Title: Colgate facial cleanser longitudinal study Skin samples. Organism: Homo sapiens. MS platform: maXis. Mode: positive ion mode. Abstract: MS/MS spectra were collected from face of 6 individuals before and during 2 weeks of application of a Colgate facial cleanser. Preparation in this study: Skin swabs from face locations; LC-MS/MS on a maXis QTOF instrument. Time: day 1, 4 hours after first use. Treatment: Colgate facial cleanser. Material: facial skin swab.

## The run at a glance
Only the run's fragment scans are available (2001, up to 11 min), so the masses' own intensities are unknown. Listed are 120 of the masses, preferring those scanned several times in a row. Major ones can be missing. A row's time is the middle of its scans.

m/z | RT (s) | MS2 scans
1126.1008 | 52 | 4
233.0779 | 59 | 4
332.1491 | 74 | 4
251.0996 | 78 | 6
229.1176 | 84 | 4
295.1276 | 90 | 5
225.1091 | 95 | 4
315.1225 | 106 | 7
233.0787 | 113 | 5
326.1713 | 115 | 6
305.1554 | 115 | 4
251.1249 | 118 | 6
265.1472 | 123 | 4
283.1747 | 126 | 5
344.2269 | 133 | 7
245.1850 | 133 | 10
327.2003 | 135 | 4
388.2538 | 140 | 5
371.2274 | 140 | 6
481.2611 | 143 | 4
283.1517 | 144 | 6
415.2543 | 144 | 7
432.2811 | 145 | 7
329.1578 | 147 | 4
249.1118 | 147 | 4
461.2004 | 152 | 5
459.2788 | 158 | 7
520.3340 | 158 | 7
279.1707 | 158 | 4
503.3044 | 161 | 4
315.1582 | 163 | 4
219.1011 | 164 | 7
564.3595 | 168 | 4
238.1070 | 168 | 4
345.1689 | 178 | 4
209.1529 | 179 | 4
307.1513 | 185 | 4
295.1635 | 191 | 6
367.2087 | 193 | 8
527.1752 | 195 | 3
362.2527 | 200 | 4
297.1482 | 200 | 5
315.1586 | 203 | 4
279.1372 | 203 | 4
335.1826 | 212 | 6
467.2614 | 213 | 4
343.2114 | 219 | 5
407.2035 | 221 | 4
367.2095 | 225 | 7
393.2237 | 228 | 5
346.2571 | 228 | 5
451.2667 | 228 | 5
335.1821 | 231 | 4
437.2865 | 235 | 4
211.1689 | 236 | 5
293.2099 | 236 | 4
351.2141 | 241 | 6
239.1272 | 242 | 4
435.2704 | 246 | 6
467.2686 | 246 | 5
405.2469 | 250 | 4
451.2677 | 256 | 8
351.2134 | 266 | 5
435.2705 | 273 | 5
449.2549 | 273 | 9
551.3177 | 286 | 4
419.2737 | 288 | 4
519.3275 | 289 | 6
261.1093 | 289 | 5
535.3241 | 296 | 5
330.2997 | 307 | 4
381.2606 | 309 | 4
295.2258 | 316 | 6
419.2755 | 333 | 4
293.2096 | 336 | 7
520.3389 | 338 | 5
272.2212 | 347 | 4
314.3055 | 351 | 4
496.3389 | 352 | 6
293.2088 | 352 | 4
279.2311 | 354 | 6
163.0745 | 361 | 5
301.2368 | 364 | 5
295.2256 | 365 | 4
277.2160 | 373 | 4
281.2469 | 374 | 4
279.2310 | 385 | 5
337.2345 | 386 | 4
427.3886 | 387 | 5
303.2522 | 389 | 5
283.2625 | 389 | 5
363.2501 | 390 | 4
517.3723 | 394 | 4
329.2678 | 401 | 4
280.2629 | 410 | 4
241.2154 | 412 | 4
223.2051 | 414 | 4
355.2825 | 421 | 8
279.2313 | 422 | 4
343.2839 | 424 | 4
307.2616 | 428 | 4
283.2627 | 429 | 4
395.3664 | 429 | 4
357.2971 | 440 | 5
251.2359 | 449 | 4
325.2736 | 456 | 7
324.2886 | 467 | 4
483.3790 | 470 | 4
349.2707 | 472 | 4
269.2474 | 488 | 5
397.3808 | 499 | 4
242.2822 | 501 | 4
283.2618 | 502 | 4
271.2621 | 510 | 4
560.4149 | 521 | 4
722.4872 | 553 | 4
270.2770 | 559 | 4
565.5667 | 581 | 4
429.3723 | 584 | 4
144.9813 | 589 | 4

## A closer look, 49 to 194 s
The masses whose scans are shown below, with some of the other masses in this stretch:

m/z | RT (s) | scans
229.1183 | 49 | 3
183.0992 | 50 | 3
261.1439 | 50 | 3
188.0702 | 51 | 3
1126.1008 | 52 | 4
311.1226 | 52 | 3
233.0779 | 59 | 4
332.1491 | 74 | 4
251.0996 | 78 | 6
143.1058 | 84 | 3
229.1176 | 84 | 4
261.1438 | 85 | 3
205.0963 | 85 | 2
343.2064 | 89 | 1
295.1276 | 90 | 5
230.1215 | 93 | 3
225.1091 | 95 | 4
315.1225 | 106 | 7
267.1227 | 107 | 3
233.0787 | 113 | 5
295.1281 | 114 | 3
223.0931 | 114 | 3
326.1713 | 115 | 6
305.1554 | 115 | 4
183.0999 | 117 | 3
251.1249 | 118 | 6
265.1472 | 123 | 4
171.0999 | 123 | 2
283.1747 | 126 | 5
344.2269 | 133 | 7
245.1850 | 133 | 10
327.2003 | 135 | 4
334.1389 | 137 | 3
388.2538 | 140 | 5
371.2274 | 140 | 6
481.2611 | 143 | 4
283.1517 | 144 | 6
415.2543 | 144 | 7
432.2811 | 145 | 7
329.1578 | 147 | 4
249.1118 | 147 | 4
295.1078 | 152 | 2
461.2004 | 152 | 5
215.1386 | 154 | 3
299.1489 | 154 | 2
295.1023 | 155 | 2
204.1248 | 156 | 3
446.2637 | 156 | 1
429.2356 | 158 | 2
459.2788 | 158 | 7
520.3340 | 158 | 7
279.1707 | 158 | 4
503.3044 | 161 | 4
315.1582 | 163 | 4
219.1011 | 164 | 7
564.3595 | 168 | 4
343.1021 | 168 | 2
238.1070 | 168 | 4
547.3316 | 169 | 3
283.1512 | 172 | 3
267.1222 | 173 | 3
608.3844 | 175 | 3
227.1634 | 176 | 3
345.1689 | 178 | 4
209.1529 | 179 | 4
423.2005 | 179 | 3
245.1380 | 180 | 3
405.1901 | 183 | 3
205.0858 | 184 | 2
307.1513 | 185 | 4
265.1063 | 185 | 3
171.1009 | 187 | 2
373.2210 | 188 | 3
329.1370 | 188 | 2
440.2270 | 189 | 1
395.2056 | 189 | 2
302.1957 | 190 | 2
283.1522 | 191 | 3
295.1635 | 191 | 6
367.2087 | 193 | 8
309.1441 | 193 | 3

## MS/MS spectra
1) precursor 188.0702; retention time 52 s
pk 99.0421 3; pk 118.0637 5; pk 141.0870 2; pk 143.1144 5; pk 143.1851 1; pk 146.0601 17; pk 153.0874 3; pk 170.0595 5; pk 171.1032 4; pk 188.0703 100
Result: Ion formula C11H10NO2+; adduct and structure open.
Peak formulas, by exact mass: 188.0703 = precursor | 170.0595 = C11H8NO+ | 146.0601 = C9H8NO+ | 118.0637 = C8H8N+

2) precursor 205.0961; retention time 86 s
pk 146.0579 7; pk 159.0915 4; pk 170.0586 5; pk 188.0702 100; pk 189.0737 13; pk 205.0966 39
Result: Ion formula C11H13N2O2+; adduct and structure open.
Peak formulas, by exact mass: 205.0966 = precursor | 188.0702 = C11H10NO2+ | 170.0586 = C11H8NO+ | 159.0915 = C10H11N2+

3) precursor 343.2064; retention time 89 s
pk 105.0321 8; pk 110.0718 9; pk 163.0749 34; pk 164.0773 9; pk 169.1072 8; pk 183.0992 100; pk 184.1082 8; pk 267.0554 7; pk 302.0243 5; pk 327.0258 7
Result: Ion formula C16H32NaO6+; adduct and structure open.
Peak formulas, by exact mass: 183.0992 = C8H16NaO3+ | 163.0749 = C10H11O2+

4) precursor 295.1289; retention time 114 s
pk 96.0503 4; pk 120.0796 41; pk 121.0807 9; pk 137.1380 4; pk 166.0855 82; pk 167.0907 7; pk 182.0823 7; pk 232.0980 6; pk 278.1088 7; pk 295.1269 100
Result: Tentative: Glutamylphenylalanine (C14H18N2O5, [M+H]+), NC(CCC(=O)NC(Cc1ccccc1)C(=O)O)C(=O)O, or a close isomer.
Peak formulas, by exact mass: 295.1269 = precursor | 232.0980 = C13H14NO3+ | 166.0855 = C9H12NO2+ | 120.0796 = C8H10N+

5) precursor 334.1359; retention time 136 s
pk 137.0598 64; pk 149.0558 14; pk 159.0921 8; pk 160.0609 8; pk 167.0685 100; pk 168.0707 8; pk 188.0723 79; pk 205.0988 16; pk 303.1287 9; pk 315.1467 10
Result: Tentative composition C18H21O6+. What was isolated is the M+1 isotope of that ion.

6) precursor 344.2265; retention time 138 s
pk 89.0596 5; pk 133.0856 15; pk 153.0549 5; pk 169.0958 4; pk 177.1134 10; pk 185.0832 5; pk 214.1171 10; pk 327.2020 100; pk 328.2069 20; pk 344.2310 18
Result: C14H30O8, seen as [M+NH4]+; assigned to heptaethylene glycol, OCCOCCOCCOCCOCCOCCOCCO. Likely class: Organooxygen compounds.
Peak formulas, by exact mass: 344.2310 = precursor | 327.2020 = C14H31O8+ | 153.0549 = C8H9O3+ | 133.0856 = C6H13O3+ (piece *CCOCCOCCO) | 89.0596 = C4H9O2+ (piece *CCOCCO)
Candidates for C14H30O8 [M+NH4]+, with the chance of each: heptaethylene glycol, OCCOCCOCCOCCOCCOCCOCCO: 93% | none of these: 7%

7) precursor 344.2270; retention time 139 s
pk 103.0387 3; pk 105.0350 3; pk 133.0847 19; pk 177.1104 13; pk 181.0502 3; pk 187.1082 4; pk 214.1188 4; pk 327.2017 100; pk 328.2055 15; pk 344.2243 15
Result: C14H30O8, seen as [M+NH4]+; assigned to heptaethylene glycol, OCCOCCOCCOCCOCCOCCOCCO. Likely class: Organooxygen compounds.
Peak formulas, by exact mass: 344.2243 = precursor | 327.2017 = C14H31O8+ | 177.1104 = C8H17O4+ (piece *CCOCCOCCOCCO) | 133.0847 = C6H13O3+ (piece *CCOCCOCCO)
Candidates for C14H30O8 [M+NH4]+, with the chance of each: heptaethylene glycol, OCCOCCOCCOCCOCCOCCOCCO: 91% | none of these: 9%

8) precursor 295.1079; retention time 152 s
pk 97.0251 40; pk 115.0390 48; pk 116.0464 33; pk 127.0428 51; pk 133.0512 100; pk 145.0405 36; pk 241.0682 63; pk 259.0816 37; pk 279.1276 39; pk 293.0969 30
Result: Low-mass fragments fit 115.0390 C5H7O3+. No formula scored well. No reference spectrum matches.

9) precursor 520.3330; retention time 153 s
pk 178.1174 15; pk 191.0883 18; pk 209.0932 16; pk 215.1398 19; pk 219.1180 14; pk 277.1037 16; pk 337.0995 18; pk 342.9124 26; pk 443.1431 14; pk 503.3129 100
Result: Tentative composition C22H50NO12+. A better scan would help confirm this.

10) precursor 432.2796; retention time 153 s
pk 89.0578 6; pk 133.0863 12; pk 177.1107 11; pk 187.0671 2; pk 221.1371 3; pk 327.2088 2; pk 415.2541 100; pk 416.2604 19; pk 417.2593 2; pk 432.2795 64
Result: Likely Nonaethylene glycol, OCCOCCOCCOCCOCCOCCOCCOCCOCCO (C18H38O10, [M+NH4]+). Likely class: Organooxygen compounds.
Peak formulas, by exact mass: 432.2795 = precursor | 415.2541 = C18H39O10+ | 177.1107 = C8H17O4+ (piece *CCOCCOCCOCCO) | 133.0863 = C6H13O3+ (piece *CCOCCOCCO)
Candidates for C18H38O10 [M+NH4]+, with the chance of each: Nonaethylene glycol, OCCOCCOCCOCCOCCOCCOCCOCCOCCO: 85% | none of these: 15%

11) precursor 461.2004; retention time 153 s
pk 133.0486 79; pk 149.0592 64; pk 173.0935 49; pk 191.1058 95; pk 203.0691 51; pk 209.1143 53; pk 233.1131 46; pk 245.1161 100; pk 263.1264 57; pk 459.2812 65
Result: [M+H]+ of C21H32O11; probably CC(CCc1ccc(O)cc1)OC1OC(COC2OCC(O)(CO)C2O)C(O)C(O)C1O or a near isomer.
Peak formulas, by exact mass: 263.1264 = C15H19O4+ | 245.1161 = C15H17O3+ | 203.0691 = C12H11O3+ | 191.1058 = C12H15O2+ | 149.0592 = C9H9O2+ | 133.0486 = C5H9O4+
Candidates for C21H32O11 [M+H]+, with the chance of each: CC(CCc1ccc(O)cc1)OC1OC(COC2OCC(O)(CO)C2O)C(O)C(O)C1O: 16% | none of these: 84%

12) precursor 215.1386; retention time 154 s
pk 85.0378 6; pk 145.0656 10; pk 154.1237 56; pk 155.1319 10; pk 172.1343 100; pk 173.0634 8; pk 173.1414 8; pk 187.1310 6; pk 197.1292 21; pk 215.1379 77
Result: Tentative composition C10H19N2O3+.
Peak formulas, by exact mass: 215.1379 = precursor | 197.1292 = C10H17N2O2+ | 172.1343 = C9H18NO2+ | 154.1237 = C9H16NO+

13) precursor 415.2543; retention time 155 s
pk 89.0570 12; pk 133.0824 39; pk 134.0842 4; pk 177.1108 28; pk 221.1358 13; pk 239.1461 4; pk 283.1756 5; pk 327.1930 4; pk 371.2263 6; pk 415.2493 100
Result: Comes out with scan 10, and the two masses fit one molecule, C18H38O10, as [M+NH4]+ there and [M+H]+ here. That would make the ion C18H39O10+.

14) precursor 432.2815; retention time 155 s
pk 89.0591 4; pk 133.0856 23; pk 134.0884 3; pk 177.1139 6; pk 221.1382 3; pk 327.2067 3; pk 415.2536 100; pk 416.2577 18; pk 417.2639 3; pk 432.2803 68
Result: Likely Nonaethylene glycol, OCCOCCOCCOCCOCCOCCOCCOCCOCCO (C18H38O10, [M+NH4]+).
Peak formulas, by exact mass: 432.2803 = precursor | 415.2536 = C18H39O10+ | 133.0856 = C6H13O3+ (piece *CCOCCOCCO) | 89.0591 = C4H9O2+ (piece *CCOCCO)
Candidates for C18H38O10 [M+NH4]+, with the chance of each: Nonaethylene glycol, OCCOCCOCCOCCOCCOCCOCCOCCOCCO: 87% | none of these: 13%

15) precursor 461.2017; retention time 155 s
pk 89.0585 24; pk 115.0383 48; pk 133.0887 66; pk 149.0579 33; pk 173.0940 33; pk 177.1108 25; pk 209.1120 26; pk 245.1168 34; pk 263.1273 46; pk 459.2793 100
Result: Ion formula C21H33O11+; adduct and structure open. A better scan would help confirm this. Some main peaks are unassigned, so the spectrum may be mixed.

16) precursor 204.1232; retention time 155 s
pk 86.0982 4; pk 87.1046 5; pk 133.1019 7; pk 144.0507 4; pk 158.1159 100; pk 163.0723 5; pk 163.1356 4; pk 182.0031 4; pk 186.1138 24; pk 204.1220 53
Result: Ion formula C9H18NO4+; adduct and structure open. A better scan would help confirm this.

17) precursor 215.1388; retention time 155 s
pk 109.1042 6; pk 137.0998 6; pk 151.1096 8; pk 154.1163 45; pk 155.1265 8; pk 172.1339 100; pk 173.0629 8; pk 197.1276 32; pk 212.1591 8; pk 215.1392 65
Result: Tentatively Dethiobiotin, CC1NC(=O)NC1CCCCCC(=O)O (C10H18N2O3, [M+H]+). A better scan would help confirm this.
Peak formulas, by exact mass: 215.1392 = precursor | 197.1276 = C10H17N2O2+ | 172.1339 = C9H18NO2+
Candidates for C10H18N2O3 [M+H]+, with the chance of each: Dethiobiotin, CC1NC(=O)NC1CCCCCC(=O)O: 69% | none of these: 31%

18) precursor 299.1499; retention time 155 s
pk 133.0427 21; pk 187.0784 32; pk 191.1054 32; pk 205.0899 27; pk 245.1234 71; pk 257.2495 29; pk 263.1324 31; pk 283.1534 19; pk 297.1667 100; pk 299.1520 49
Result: Tentative composition C15H23O6+. A better scan would help confirm this. Some main peaks are unassigned, so the spectrum may be mixed.

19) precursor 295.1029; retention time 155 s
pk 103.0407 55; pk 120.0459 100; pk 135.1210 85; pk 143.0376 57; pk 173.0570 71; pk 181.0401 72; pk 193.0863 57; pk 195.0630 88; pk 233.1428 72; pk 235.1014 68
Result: No formula scored well. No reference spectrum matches.

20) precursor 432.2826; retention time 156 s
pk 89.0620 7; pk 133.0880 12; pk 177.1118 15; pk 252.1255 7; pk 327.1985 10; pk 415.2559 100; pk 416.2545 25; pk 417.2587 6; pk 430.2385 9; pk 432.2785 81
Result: Tentative composition C22H39N3NaO4+.
Peak formulas, by exact mass: 432.2785 = precursor | 416.2545 = C21H35N3NaO4+ | 415.2559 = C22H36N2NaO4+

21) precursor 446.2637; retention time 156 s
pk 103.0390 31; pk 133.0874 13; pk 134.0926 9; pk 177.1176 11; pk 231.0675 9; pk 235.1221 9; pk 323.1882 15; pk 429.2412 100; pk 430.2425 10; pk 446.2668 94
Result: Tentative composition C24H36N3O5+.
Peak formulas, by exact mass: 446.2668 = precursor | 429.2412 = C24H33N2O5+ | 235.1221 = C16H15N2+ | 134.0926 = C4H12N3O2+ | 103.0390 = C4H7O3+

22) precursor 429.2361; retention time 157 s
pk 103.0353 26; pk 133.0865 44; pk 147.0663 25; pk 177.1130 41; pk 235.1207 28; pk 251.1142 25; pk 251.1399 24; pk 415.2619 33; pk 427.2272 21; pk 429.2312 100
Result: Tentative composition C18H37O11+. A better scan would help confirm this.

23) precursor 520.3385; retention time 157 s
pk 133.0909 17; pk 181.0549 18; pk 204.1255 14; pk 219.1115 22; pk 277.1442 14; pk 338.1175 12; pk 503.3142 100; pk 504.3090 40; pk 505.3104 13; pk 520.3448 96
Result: Losses from the precursor: NH3 to 503.3142. Tentative formulas, best first: C25H50N3O6S+ 0.08. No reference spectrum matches.

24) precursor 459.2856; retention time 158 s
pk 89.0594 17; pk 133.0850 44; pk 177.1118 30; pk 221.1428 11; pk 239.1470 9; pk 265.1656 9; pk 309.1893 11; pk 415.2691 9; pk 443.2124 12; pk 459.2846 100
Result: Low-mass fragments fit 89.0594 C4H9O2+. Possible markers: 89.0594 (polyethylene glycol unit). No formula scored well. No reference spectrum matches.

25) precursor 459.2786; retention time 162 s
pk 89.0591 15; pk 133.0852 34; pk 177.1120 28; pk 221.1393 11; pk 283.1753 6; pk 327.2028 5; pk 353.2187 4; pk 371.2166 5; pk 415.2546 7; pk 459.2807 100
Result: [M+H]+ of C20H42O11. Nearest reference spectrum decaethylene glycol, OCCOCCOCCOCCOCCOCCOCCOCCOCCOCCO; the fit is partial, so an isomer is as likely.
Peak formulas, by exact mass: 459.2807 = precursor | 415.2546 = C18H39O10+ | 353.2187 = C16H33O8+ | 327.2028 = C14H31O8+ | 283.1753 = C12H27O7+ | 221.1393 = C10H21O5+ | 177.1120 = C8H17O4+ | 133.0852 = C6H13O3+ | 89.0591 = C4H9O2+

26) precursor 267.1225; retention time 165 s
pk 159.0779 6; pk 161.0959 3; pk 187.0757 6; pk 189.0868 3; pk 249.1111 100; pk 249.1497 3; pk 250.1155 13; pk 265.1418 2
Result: Ion formula C14H19O5+; adduct and structure open. May be an in-source fragment.
Peak formulas, by exact mass: 249.1111 = C14H17O4+ | 187.0757 = C12H11O2+

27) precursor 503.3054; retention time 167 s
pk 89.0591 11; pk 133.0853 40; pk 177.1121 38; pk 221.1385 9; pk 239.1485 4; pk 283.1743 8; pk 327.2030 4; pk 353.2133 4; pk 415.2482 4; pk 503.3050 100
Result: Formula C22H46O12, ion [M+H]+. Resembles undecaethylene glycol (OCCOCCOCCOCCOCCOCCOCCOCCOCCOCCOCCO) but not peak for peak; possibly an isomer.
Peak formulas, by exact mass: 503.3050 = precursor | 327.2030 = C14H31O8+ | 283.1743 = C12H27O7+ | 239.1485 = C10H23O6+ | 221.1385 = C10H21O5+ | 177.1121 = C8H17O4+ | 133.0853 = C6H13O3+ | 89.0591 = C4H9O2+

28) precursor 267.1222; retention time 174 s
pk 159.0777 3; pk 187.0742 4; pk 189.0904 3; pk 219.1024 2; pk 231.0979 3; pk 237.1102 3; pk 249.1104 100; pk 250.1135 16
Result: Ion C14H19O5+, likely [M+H]+ of C14H18O5; structure open.
Peak formulas, by exact mass: 249.1104 = C14H17O4+

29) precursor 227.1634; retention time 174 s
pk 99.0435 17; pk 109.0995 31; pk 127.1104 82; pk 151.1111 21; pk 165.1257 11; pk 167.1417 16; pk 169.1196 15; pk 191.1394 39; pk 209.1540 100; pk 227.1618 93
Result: Ion C13H23O3+, likely [M+H]+ of C13H22O3; structure open.
Peak formulas, by exact mass: 227.1618 = precursor | 209.1540 = C13H21O2+ | 167.1417 = C11H19O+ | 151.1111 = C10H15O+ | 127.1104 = C8H15O+ | 99.0435 = C5H7O2+

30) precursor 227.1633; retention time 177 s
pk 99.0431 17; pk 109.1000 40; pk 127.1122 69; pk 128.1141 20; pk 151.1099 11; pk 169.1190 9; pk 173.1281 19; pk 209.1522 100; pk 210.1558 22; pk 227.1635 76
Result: Ion C13H23O3+, likely [M+H]+ of C13H22O3; structure open.
Peak formulas, by exact mass: 227.1635 = precursor | 209.1522 = C13H21O2+ | 127.1122 = C8H15O+ | 109.1000 = C8H13+ | 99.0431 = C5H7O2+
Candidates for C13H22O3 [M+H]+, with the chance of each: 6,6-dimethyl-2,5,10-undecanetrione, CC(=O)CCCC(C)(C)C(=O)CCC(C)=O: 24% | none of these: 76%

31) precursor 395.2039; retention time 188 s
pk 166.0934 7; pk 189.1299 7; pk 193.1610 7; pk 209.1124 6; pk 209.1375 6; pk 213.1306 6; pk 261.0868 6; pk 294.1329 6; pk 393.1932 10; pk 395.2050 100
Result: Ion formula C19H32NaO7+; adduct and structure open. Another ion of the same compound would help confirm this.

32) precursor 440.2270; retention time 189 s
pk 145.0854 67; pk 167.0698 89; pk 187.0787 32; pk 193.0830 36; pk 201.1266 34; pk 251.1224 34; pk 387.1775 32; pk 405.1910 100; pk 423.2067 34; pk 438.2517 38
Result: Tentative composition C22H34NO8+.
Peak formulas, by exact mass: 405.1910 = C22H29O7+ | 387.1775 = C22H27O6+ | 201.1266 = C14H17O+ | 167.0698 = C9H11O3+ | 145.0854 = C7H13O3+

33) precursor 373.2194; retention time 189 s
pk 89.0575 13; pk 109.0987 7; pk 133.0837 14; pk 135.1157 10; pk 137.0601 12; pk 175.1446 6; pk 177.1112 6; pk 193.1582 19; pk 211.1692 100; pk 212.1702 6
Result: Ion C19H33O7+, likely [M+H]+ of C19H32O7; structure open. A better scan would help confirm this.
Peak formulas, by exact mass: 211.1692 = C13H23O2+ | 193.1582 = C13H21O+ | 177.1112 = C8H17O4+ | 137.0601 = C8H9O2+ | 135.1157 = C10H15+

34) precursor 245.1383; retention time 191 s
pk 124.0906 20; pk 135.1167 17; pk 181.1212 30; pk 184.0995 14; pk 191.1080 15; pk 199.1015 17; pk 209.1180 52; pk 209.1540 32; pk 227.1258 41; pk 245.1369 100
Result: Tentative composition C12H21O5+.

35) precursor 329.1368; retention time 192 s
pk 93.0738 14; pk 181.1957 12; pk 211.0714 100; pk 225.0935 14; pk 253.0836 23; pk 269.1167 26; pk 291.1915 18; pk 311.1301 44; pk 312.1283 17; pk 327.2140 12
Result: Tentative composition C19H21O5+. Some main peaks are unassigned, so the spectrum may be mixed.

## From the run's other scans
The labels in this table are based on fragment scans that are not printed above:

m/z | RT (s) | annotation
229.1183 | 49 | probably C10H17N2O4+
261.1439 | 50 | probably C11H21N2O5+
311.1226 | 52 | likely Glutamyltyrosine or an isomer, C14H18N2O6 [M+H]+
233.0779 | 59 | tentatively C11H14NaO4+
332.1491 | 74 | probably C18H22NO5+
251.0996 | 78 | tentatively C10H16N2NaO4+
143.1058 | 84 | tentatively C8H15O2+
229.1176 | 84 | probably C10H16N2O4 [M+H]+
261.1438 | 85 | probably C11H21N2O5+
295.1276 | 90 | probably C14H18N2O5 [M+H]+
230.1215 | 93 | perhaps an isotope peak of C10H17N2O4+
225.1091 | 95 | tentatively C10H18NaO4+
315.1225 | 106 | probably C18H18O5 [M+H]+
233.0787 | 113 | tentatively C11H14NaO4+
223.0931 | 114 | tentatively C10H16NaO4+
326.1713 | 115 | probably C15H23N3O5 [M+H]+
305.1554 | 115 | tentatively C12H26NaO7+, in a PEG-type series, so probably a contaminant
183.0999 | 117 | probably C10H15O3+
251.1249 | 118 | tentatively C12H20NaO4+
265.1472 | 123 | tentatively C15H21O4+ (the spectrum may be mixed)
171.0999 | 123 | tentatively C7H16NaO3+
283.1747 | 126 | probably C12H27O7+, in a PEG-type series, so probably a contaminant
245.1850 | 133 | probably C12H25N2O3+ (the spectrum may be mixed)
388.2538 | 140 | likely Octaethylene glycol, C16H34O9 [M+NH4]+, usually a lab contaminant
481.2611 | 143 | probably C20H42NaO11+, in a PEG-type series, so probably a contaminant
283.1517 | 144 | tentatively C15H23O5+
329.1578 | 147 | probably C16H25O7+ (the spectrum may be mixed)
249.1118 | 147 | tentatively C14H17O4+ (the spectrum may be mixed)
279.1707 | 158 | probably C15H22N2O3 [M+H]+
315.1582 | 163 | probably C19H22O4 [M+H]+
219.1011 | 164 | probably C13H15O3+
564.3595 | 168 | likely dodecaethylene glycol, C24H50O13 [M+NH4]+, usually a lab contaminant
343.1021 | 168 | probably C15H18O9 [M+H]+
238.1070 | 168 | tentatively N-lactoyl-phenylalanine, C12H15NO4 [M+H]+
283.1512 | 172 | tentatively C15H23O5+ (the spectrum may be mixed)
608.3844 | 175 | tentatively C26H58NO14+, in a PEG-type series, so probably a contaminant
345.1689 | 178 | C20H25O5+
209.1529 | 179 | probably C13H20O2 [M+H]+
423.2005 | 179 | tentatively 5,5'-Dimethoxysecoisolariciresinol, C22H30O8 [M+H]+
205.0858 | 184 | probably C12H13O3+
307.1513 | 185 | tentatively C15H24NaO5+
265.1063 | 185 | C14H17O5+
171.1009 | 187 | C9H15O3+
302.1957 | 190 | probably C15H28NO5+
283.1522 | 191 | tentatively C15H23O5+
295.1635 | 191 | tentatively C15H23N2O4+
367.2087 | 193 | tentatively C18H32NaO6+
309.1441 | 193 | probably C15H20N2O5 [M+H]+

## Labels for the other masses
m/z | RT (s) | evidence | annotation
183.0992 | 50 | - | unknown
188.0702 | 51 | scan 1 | C11H10NO2+
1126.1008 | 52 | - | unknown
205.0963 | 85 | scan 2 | C11H13N2O2+
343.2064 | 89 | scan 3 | C16H32NaO6+
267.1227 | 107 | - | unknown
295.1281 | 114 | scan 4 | tentatively Glutamylphenylalanine or an isomer, C14H18N2O5 [M+H]+
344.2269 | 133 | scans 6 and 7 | heptaethylene glycol, C14H30O8 [M+NH4]+, usually a lab contaminant
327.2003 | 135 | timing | probably [M+H]+ of the molecule that gives 344.2269 (heptaethylene glycol), usually a lab contaminant
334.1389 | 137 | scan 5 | perhaps an isotope peak of C18H21O6+
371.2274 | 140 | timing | probably [M+H]+ of the molecule that gives 388.2538 (likely Octaethylene glycol), usually a lab contaminant
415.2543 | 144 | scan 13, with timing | probably [M+H]+ of the molecule that gives 432.2811 (likely Nonaethylene glycol), usually a lab contaminant
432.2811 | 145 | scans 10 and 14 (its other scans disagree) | likely Nonaethylene glycol, C18H38O10 [M+NH4]+, usually a lab contaminant
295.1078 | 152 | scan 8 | unknown
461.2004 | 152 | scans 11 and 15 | likely CC(CCc1ccc(O)cc1)OC1OC(COC2OCC(O)(CO)C2O)C(O)C(O)C1O or an isomer, C21H32O11 [M+H]+
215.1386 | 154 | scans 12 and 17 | tentatively Dethiobiotin, C10H18N2O3 [M+H]+
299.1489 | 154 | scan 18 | tentatively C15H23O6+ (the spectrum may be mixed)
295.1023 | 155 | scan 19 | unknown
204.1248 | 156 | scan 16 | probably C9H18NO4+
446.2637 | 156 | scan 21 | tentatively C24H36N3O5+
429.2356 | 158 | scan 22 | tentatively C18H37O11+
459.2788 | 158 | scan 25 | tentatively decaethylene glycol or an isomer, C20H42O11 [M+H]+, usually a lab contaminant
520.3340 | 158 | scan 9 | tentatively C22H50NO12+, in a PEG-type series, so probably a contaminant
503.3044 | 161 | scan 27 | tentatively undecaethylene glycol or an isomer, C22H46O12 [M+H]+, usually a lab contaminant
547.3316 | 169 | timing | probably [M+H]+ of the molecule that gives 564.3595 (likely dodecaethylene glycol), usually a lab contaminant
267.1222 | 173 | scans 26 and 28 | probably C14H18O5 [M+H]+
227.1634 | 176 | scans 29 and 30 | probably C13H22O3 [M+H]+
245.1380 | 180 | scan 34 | tentatively C12H21O5+
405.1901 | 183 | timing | probably [M+H-H2O]+ of the molecule that gives 423.2005 (tentatively 5,5'-Dimethoxysecoisolariciresinol)
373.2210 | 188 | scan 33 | probably C19H32O7 [M+H]+
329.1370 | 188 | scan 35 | tentatively C19H21O5+ (the spectrum may be mixed)
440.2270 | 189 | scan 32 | tentatively C22H34NO8+
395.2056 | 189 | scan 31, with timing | probably [M+Na]+ of the molecule that gives 373.2210 (C19H32O7)

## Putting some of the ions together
- At 133 s, 2 masses probably come from one molecule, heptaethylene glycol (C14H30O8), usually a lab contaminant: 344.2269 [M+NH4]+ and 327.2003 [M+H]+.
- At 140 s, 2 masses probably come from one molecule, likely Octaethylene glycol (C16H34O9), usually a lab contaminant: 388.2538 [M+NH4]+ and 371.2274 [M+H]+.
- At 145 s, 2 masses probably come from one molecule, likely Nonaethylene glycol (C18H38O10), usually a lab contaminant: 432.2811 [M+NH4]+ and 415.2543 [M+H]+.
- At 168 s, 2 masses probably come from one molecule, likely dodecaethylene glycol (C24H50O13), usually a lab contaminant: 564.3595 [M+NH4]+ and 547.3316 [M+H]+.
- At 179 s, 2 masses probably come from one molecule, tentatively 5,5'-Dimethoxysecoisolariciresinol (C22H30O8): 423.2005 [M+H]+ and 405.1901 [M+H-H2O]+.
- At 188 s, 2 masses probably come from one molecule, C19H32O7: 373.2210 [M+H]+ and 395.2056 [M+Na]+.